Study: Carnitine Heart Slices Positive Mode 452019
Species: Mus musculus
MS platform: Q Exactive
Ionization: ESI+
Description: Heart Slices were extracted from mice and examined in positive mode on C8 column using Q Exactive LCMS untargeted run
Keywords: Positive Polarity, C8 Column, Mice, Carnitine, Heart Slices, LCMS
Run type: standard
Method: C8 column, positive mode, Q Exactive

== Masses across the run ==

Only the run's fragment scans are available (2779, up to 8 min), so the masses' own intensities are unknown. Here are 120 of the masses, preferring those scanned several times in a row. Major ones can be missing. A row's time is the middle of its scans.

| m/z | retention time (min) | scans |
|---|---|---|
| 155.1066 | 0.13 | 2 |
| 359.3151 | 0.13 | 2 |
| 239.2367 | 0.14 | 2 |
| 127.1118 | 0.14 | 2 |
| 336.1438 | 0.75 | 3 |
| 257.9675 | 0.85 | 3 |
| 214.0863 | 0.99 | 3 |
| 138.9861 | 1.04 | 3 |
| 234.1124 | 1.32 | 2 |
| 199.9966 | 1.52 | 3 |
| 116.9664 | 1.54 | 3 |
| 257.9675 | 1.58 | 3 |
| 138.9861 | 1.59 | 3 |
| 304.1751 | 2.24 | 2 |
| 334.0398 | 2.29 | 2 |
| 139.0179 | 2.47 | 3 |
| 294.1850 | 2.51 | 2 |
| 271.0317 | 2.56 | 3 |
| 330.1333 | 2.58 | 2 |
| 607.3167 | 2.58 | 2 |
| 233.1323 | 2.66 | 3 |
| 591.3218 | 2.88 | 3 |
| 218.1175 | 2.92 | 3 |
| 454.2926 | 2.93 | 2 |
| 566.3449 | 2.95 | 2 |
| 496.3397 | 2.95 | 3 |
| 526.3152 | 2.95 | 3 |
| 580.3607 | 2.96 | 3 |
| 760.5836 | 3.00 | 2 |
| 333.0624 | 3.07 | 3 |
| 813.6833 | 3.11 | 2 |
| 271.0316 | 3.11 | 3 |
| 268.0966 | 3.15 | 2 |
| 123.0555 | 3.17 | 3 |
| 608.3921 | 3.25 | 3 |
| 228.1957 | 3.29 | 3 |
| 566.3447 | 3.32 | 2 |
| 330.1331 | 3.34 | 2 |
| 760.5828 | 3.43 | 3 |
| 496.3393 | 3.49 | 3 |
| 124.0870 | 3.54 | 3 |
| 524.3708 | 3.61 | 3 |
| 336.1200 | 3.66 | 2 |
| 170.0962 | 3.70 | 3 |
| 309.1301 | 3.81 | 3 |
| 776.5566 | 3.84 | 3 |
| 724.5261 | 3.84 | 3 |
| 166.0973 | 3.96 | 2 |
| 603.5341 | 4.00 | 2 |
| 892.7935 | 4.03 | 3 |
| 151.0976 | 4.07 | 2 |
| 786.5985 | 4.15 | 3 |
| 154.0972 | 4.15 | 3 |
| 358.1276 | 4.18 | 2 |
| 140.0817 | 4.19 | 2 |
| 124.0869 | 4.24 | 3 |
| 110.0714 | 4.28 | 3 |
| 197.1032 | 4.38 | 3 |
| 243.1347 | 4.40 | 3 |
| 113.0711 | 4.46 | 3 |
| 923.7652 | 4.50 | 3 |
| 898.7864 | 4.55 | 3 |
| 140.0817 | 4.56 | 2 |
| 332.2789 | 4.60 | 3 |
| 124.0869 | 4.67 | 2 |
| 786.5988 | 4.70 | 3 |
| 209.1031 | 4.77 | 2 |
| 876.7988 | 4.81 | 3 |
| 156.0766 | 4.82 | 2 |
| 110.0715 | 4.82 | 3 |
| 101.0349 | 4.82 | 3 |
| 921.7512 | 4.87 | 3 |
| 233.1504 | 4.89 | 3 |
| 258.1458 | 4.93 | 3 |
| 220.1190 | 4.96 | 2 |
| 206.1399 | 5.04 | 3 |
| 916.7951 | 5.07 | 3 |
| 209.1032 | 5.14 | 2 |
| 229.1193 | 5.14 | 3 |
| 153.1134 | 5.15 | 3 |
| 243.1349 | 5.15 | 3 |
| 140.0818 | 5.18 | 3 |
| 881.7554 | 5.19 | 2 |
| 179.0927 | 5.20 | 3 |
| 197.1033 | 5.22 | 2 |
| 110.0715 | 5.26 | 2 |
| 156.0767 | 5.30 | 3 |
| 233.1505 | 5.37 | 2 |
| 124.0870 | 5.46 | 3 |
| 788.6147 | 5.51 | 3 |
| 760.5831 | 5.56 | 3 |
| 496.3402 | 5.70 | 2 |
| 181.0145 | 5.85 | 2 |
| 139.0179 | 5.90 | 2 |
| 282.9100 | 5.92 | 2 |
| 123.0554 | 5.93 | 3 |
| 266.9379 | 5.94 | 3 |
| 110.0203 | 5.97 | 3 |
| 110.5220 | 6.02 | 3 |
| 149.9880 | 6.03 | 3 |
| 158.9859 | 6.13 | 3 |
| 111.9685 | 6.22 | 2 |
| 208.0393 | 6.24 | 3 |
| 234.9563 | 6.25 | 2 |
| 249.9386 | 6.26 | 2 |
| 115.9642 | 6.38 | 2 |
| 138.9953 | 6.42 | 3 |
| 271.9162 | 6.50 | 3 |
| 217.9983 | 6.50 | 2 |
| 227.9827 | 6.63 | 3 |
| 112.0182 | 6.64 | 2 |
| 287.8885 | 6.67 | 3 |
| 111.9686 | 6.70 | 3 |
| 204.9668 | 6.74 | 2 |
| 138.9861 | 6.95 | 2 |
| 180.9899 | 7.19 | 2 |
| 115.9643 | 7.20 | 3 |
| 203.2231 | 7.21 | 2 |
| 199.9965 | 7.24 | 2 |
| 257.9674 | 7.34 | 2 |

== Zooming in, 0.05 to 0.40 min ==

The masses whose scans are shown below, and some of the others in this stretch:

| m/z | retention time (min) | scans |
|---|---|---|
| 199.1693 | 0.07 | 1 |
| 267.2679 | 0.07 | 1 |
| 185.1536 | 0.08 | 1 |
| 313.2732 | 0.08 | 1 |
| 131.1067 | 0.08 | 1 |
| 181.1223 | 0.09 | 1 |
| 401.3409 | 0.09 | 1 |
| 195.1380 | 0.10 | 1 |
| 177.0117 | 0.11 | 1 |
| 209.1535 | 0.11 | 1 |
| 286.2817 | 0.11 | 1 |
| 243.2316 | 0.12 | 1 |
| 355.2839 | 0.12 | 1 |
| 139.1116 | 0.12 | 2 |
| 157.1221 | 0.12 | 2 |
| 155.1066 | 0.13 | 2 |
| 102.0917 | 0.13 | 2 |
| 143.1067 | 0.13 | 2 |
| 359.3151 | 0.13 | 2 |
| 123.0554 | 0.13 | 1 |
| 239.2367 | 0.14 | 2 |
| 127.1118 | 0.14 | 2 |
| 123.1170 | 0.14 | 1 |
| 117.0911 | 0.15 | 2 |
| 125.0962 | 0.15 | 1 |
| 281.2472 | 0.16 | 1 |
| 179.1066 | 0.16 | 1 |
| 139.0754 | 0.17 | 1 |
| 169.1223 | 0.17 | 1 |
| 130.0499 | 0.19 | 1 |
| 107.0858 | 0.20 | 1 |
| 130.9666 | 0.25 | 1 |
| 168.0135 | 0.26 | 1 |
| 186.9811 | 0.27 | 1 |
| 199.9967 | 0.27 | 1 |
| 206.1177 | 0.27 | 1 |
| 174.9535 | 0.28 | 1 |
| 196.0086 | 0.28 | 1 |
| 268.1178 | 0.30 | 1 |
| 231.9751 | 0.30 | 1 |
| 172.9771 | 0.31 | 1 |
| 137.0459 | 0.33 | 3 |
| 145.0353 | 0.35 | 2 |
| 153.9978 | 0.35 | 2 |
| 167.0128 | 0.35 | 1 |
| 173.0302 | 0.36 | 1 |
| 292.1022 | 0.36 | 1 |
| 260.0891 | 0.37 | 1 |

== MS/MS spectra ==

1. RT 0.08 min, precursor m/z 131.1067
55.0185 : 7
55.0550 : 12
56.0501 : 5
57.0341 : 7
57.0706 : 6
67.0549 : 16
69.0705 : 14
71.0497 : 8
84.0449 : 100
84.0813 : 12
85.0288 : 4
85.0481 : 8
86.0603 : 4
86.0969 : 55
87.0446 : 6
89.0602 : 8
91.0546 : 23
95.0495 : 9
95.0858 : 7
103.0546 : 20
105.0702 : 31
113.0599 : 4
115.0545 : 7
Low-mass fragments fit 89.0602 C4H9O2+, 87.0446 C4H7O2+, 86.0969 C5H12N+, 84.0813 C5H10N+, 71.0497 C4H7O+, 69.0705 C5H9+, 57.0706 C4H9+, 57.0341 C3H5O+, 56.0501 C3H6N+, 55.0550 C4H7+. Possible markers: 86.0969 (leucine or isoleucine immonium).

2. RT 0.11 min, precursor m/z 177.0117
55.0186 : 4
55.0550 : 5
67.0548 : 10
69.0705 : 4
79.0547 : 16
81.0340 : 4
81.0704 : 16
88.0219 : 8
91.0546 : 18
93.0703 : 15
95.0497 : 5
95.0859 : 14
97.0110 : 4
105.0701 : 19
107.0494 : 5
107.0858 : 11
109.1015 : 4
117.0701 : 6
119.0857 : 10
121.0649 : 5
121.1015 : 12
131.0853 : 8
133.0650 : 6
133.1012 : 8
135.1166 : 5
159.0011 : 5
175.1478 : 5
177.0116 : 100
Mass differences fit H2O to 159.0011.

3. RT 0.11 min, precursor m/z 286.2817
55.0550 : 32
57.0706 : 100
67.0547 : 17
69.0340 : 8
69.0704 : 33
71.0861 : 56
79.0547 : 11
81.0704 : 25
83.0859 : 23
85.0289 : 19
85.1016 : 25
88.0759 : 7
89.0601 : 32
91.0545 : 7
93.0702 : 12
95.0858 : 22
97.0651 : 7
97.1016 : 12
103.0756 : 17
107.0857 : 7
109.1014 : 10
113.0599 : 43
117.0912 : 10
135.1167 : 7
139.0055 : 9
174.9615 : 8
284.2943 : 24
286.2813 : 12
Low-mass fragments fit 85.1016 C6H13+, 85.0289 C4H5O2+, 83.0859 C6H11+, 81.0704 C6H9+, 79.0547 C6H7+, 71.0861 C5H11+, 69.0704 C5H9+, 69.0340 C4H5O+, 67.0547 C5H7+, 57.0706 C4H9+, 55.0550 C4H7+.

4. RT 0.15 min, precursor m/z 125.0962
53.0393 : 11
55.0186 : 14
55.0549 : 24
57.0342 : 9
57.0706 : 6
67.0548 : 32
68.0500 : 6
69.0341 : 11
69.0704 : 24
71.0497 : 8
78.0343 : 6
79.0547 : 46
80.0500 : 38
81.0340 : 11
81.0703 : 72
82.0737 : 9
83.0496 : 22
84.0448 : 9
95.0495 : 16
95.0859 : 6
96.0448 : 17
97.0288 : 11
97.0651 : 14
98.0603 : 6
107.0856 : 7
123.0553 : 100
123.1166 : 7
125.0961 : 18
Ion C8H13O+, likely [M+H]+ of C8H12O; structure open.
Fragment ions: 125.0961 = C8H13O+ precursor; 107.0856 = C8H11+ (loss of H2O); 97.0651 = C6H9O+ (loss of C2H4); 95.0859 = C7H11+ (loss of CH2O); 95.0495 = C6H7O+ (loss of C2H6); 83.0496 = C5H7O+ (loss of C3H6); 81.0703 = C6H9+ (loss of C2H4O); 81.0340 = C5H5O+ (loss of C3H8); 79.0547 = C6H7+ (loss of C2H6O); 71.0497 = C4H7O+ (loss of C4H6); 69.0704 = C5H9+ (loss of C3H4O); 69.0341 = C4H5O+ (loss of C4H8); 67.0548 = C5H7+ (loss of C3H6O); 57.0706 = C4H9+ (loss of C4H4O); 57.0342 = C3H5O+ (loss of C5H8); 55.0549 = C4H7+ (loss of C4H6O); 55.0186 = C3H3O+ (loss of C5H10); 53.0393 = C4H5+ (loss of C4H8O)

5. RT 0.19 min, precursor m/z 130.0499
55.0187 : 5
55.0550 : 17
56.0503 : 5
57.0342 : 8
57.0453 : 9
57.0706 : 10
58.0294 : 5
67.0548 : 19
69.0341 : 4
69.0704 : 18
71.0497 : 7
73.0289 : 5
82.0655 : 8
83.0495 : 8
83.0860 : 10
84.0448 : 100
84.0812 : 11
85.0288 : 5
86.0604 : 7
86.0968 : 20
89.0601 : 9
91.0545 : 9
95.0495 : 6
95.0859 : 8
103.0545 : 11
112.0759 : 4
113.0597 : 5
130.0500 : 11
Ion formula probably C5H8NO3+.
Fragment ions: 130.0500 = C5H8NO3+ precursor; 86.0604 = C4H8NO+ (loss of CO2); 85.0288 = C4H5O2+ (loss of CH3NO); 84.0448 = C4H6NO+ (loss of CH2O2); 73.0289 = C3H5O2+ (loss of C2H3NO); 71.0497 = C4H7O+ (loss of CHNO2); 69.0341 = C4H5O+ (loss of CH3NO2); 58.0294 = C2H4NO+ (loss of C3H4O2); 57.0342 = C3H5O+ (loss of C2H3NO2); 56.0503 = C3H6N+ (loss of C2H2O3); 55.0550 = C4H7+ (loss of CHNO3); 55.0187 = C3H3O+ (loss of C2H5NO2)
Ranked candidates for C5H7NO3 [M+H]+: 4-hydroxy-2,3-dihydro-1H-pyrrole-2-carboxylic acid, O=C(O)C1CC(O)=CN1 0.10; 3,4-dihydro-2H-1,4-oxazine-3-carboxylic acid, O=C(O)C1COC=CN1 0.06; none of these 0.84

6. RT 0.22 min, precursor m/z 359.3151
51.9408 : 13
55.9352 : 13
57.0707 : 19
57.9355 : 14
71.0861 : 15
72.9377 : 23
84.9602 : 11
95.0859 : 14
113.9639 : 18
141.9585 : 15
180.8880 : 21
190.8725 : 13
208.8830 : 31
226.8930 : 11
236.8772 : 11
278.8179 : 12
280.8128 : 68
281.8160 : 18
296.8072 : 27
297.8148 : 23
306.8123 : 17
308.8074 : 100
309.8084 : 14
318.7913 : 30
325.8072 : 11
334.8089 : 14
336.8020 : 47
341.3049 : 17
The ion is C21H43O4+. Some main peaks are unassigned, so the spectrum may be mixed.

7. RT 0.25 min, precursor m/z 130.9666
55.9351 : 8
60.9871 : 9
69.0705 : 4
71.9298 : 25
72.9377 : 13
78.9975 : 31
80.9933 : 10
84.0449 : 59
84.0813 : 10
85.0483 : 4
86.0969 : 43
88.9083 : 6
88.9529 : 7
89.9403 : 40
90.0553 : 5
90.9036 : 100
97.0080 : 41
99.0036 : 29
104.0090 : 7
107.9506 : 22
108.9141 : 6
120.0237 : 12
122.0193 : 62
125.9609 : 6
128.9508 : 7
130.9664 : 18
Probably not a sample metabolite as such: iron adduct ion, FeC2H5NO2+. A better scan would help confirm this.

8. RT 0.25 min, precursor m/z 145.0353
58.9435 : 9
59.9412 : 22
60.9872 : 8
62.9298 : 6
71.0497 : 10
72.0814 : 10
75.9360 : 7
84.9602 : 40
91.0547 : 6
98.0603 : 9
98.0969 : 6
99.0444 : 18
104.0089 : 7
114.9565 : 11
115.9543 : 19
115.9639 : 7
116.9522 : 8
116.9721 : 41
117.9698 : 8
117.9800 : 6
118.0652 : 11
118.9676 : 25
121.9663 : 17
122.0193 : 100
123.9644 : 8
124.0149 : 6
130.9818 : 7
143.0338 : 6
Unassigned.

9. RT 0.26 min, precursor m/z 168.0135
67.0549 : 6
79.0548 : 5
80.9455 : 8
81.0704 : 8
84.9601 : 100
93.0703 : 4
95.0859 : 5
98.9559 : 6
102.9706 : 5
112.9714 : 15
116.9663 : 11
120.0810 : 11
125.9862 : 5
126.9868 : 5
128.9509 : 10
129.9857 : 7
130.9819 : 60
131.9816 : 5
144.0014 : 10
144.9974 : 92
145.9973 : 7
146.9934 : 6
Reads as inorganic or metal-containing ion.

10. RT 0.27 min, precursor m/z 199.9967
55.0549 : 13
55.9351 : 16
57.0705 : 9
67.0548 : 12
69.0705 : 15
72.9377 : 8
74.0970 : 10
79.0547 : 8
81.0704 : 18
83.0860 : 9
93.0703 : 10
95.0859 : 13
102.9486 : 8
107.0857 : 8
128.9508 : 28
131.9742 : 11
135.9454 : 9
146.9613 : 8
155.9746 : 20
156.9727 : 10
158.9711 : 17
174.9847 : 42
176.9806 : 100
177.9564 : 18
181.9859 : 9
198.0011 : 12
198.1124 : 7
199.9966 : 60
Reads as inorganic or metal-containing ion.

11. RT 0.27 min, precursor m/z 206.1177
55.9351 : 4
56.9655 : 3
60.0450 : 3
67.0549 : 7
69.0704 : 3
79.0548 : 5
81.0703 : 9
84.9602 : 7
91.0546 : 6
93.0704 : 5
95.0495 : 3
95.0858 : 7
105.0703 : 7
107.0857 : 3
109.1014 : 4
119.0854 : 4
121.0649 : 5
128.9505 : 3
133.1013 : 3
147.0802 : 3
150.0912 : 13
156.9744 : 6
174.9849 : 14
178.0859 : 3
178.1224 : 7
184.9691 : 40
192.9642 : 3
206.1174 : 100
Ion formula probably C12H16NO2+.
Fragment ions: 206.1174 = C12H16NO2+ precursor; 178.1224 = C11H16NO+ (loss of CO); 178.0859 = C10H12NO2+ (loss of C2H4); 150.0912 = C9H12NO+ (loss of C3H4O); 147.0802 = C10H11O+ (loss of C2H5NO); 133.1013 = C10H13+ (loss of C2H3NO2); 121.0649 = C8H9O+ (loss of C4H7NO); 119.0854 = C9H11+ (loss of C3H5NO2); 109.1014 = C8H13+ (loss of C4H3NO2); 107.0857 = C8H11+ (loss of C4H5NO2); 105.0703 = C8H9+; 95.0858 = C7H11+; 95.0495 = C6H7O+; 93.0704 = C7H9+; 91.0546 = C7H7+; 81.0703 = C6H9+; 79.0548 = C6H7+; 69.0704 = C5H9+; 67.0549 = C5H7+; 60.0450 = C2H6NO+

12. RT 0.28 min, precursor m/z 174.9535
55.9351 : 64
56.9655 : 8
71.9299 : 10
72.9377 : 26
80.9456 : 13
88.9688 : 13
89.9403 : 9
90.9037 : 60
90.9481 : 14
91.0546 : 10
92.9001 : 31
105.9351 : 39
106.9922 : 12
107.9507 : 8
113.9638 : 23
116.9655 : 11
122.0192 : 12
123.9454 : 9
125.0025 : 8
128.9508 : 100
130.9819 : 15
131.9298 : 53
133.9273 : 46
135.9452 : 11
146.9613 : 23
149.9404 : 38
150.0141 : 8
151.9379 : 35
Reads as inorganic or metal-containing ion.

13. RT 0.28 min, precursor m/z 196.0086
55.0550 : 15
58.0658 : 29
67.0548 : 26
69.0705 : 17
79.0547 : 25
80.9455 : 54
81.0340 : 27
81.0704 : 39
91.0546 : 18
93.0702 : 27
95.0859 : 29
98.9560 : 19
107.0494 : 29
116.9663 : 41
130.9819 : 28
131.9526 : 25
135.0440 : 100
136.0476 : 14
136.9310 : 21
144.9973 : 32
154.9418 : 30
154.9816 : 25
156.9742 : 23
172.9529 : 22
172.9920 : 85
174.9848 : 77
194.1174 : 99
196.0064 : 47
Low-mass fragments fit 81.0340 C5H5O+.

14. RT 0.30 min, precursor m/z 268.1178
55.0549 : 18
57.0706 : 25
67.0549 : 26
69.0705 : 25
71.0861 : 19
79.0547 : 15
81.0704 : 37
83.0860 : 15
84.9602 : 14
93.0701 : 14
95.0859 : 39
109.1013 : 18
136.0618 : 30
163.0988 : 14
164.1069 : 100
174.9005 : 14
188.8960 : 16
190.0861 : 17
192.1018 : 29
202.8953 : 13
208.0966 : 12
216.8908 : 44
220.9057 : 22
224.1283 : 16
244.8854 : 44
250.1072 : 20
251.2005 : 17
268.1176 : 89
Ion formula probably C13H18NO5+.
Fragment ions: 268.1176 = C13H18NO5+ precursor; 250.1072 = C13H16NO4+ (loss of H2O); 224.1283 = C12H18NO3+ (loss of CO2); 208.0966 = C11H14NO3+ (loss of C2H4O2); 192.1018 = C11H14NO2+ (loss of C2H4O3); 190.0861 = C11H12NO2+ (loss of C2H6O3); 164.1069 = C10H14NO+; 163.0988 = C10H13NO+•; 136.0618 = C4H10NO4+; 109.1013 = C8H13+; 95.0859 = C7H11+; 93.0701 = C7H9+; 83.0860 = C6H11+; 81.0704 = C6H9+; 79.0547 = C6H7+; 71.0861 = C5H11+; 69.0705 = C5H9+; 67.0549 = C5H7+; 57.0706 = C4H9+; 55.0549 = C4H7+

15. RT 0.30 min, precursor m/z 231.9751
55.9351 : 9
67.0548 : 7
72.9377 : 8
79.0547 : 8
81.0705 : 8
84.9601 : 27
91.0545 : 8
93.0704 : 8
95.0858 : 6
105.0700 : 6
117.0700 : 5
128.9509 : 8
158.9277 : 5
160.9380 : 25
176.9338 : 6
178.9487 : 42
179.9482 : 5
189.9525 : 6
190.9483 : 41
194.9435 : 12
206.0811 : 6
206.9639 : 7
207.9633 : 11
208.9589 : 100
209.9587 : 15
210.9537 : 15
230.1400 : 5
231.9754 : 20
Reads as inorganic or metal-containing ion.

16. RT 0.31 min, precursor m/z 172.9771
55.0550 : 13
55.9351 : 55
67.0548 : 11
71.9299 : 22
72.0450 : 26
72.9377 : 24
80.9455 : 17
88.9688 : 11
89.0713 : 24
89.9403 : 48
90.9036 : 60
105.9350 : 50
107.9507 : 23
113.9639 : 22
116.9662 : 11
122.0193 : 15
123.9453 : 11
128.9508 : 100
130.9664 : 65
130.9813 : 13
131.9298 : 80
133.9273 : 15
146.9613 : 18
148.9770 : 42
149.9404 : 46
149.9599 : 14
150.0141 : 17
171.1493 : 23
Reads as inorganic or metal-containing ion.

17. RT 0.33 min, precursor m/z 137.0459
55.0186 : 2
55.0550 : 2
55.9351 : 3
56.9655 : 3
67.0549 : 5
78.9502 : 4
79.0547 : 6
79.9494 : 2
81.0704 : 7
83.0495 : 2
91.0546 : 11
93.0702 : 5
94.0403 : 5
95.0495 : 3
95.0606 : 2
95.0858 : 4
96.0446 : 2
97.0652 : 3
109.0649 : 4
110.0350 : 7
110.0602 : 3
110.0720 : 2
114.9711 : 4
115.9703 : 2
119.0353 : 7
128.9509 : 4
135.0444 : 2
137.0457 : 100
Ion C5H5N4O+, likely [M+H]+ of C5H4N4O; structure open.

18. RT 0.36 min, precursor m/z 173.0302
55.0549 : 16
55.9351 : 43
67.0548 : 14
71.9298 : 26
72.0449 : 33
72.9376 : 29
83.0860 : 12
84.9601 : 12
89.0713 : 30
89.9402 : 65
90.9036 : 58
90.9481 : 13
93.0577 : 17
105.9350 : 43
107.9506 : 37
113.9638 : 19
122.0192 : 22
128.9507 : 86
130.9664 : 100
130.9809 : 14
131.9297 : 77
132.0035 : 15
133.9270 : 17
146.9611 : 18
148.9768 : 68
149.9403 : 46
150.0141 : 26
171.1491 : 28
Reads as inorganic or metal-containing ion.

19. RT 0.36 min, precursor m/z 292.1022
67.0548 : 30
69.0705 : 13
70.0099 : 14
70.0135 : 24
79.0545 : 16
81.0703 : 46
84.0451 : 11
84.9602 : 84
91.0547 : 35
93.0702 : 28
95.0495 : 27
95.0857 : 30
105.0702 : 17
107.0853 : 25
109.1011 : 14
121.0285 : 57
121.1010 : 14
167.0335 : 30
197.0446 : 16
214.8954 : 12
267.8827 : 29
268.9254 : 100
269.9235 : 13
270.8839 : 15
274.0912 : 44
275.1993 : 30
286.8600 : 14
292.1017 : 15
Ion C11H18NO8+, likely [M+H]+ of C11H17NO8; structure open.
Fragment ions: 292.1017 = C11H18NO8+ precursor; 197.0446 = C9H9O5+; 167.0335 = C8H7O4+; 121.1010 = C9H13+; 121.0285 = C7H5O2+; 109.1011 = C8H13+; 107.0853 = C8H11+; 105.0702 = C8H9+; 95.0857 = C7H11+; 95.0495 = C6H7O+; 93.0702 = C7H9+; 91.0547 = C7H7+; 84.0451 = C4H6NO+; 81.0703 = C6H9+; 79.0545 = C6H7+; 69.0705 = C5H9+; 67.0548 = C5H7+
Ranked candidates: 5-N-Acetyl-2-deoxy-2,3-didehydro-neuraminic acid, CC(=O)NC1C(O)C=C(C(=O)O)OC1C(O)C(O)CO as [M+H]+ 0.27; N-acetylneuraminate, CC(=O)NC1C(O)CC(O)(C(=O)O)OC1C(O)C(O)CO as [M+H-H2O]+ 0.08; Aceneuramic acid, CC(=O)NC(C(O)CC(=O)C(=O)O)C(O)C(O)C(O)CO as [M+H-H2O]+ 0.05; CC(=O)NC1C2CC(O)(OC1C(O)C(O)CO)C(=O)O2 as [M+H]+ 0.05; CC(=O)NC(C1C=C(O)C(=O)O1)C(O)C(O)C(O)CO as [M+H]+ 0.03; none of these 0.52

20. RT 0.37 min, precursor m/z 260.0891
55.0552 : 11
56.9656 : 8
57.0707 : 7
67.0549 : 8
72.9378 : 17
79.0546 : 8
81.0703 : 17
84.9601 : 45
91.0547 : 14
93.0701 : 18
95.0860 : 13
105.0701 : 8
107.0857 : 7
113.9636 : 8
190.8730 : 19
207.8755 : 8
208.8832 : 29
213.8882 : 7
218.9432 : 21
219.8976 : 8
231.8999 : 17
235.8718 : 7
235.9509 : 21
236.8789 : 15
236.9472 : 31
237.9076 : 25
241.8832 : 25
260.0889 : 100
Low-mass fragments fit 107.0857 C8H11+, 105.0701 C8H9+, 95.0860 C7H11+, 93.0701 C7H9+, 91.0547 C7H7+, 81.0703 C6H9+, 79.0546 C6H7+, 67.0549 C5H7+, 57.0707 C4H9+. Possible markers: 91.0547 (benzyl or tropylium).

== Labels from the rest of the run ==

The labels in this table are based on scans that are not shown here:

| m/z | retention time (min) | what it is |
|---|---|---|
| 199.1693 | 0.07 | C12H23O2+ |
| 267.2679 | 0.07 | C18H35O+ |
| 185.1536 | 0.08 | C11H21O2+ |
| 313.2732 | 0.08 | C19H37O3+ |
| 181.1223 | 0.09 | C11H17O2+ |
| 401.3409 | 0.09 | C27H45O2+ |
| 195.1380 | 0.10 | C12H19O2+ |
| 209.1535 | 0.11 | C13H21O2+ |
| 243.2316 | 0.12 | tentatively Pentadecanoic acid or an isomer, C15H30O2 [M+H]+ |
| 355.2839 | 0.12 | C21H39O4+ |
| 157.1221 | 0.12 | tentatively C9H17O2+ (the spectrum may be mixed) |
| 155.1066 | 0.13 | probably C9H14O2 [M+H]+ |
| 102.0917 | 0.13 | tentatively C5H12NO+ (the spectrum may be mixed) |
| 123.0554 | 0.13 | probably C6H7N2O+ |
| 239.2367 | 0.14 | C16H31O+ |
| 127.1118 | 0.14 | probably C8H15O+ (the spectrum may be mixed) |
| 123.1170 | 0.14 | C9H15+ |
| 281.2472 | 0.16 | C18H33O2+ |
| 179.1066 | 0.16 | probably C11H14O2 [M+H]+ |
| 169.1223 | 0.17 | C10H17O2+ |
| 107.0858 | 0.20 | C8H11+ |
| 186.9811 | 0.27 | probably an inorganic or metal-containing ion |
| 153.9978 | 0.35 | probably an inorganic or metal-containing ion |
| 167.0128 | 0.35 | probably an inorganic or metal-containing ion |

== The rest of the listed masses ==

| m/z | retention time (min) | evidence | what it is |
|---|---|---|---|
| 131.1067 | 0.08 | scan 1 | not assigned |
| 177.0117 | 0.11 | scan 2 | not assigned |
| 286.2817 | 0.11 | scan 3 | not assigned |
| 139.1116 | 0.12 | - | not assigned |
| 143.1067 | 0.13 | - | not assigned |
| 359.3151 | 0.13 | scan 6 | probably C21H43O4+ (the spectrum may be mixed) |
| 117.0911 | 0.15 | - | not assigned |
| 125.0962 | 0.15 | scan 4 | probably C8H12O [M+H]+ |
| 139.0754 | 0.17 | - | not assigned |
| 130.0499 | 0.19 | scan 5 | tentatively C5H8NO3+ |
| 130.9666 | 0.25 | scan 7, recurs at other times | probably an iron adduct ion (perhaps background, or a peak's tail) |
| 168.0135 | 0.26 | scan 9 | probably an inorganic or metal-containing ion |
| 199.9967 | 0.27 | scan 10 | probably an inorganic or metal-containing ion |
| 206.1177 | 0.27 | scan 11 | tentatively C12H16NO2+ |
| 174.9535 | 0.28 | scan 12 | probably an inorganic or metal-containing ion |
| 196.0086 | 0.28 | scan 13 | not assigned |
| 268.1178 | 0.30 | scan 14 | tentatively C13H18NO5+ |
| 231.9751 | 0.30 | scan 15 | probably an inorganic or metal-containing ion |
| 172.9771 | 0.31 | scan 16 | probably an inorganic or metal-containing ion |
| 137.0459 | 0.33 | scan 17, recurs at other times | probably C5H4N4O [M+H]+ (perhaps background, or a peak's tail) |
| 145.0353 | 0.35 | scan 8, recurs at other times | not assigned (perhaps background, or a peak's tail) |
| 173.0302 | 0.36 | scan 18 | probably an inorganic or metal-containing ion |
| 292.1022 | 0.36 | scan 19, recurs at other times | probably C11H17NO8 [M+H]+ (perhaps background, or a peak's tail) |
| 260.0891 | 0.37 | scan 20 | not assigned |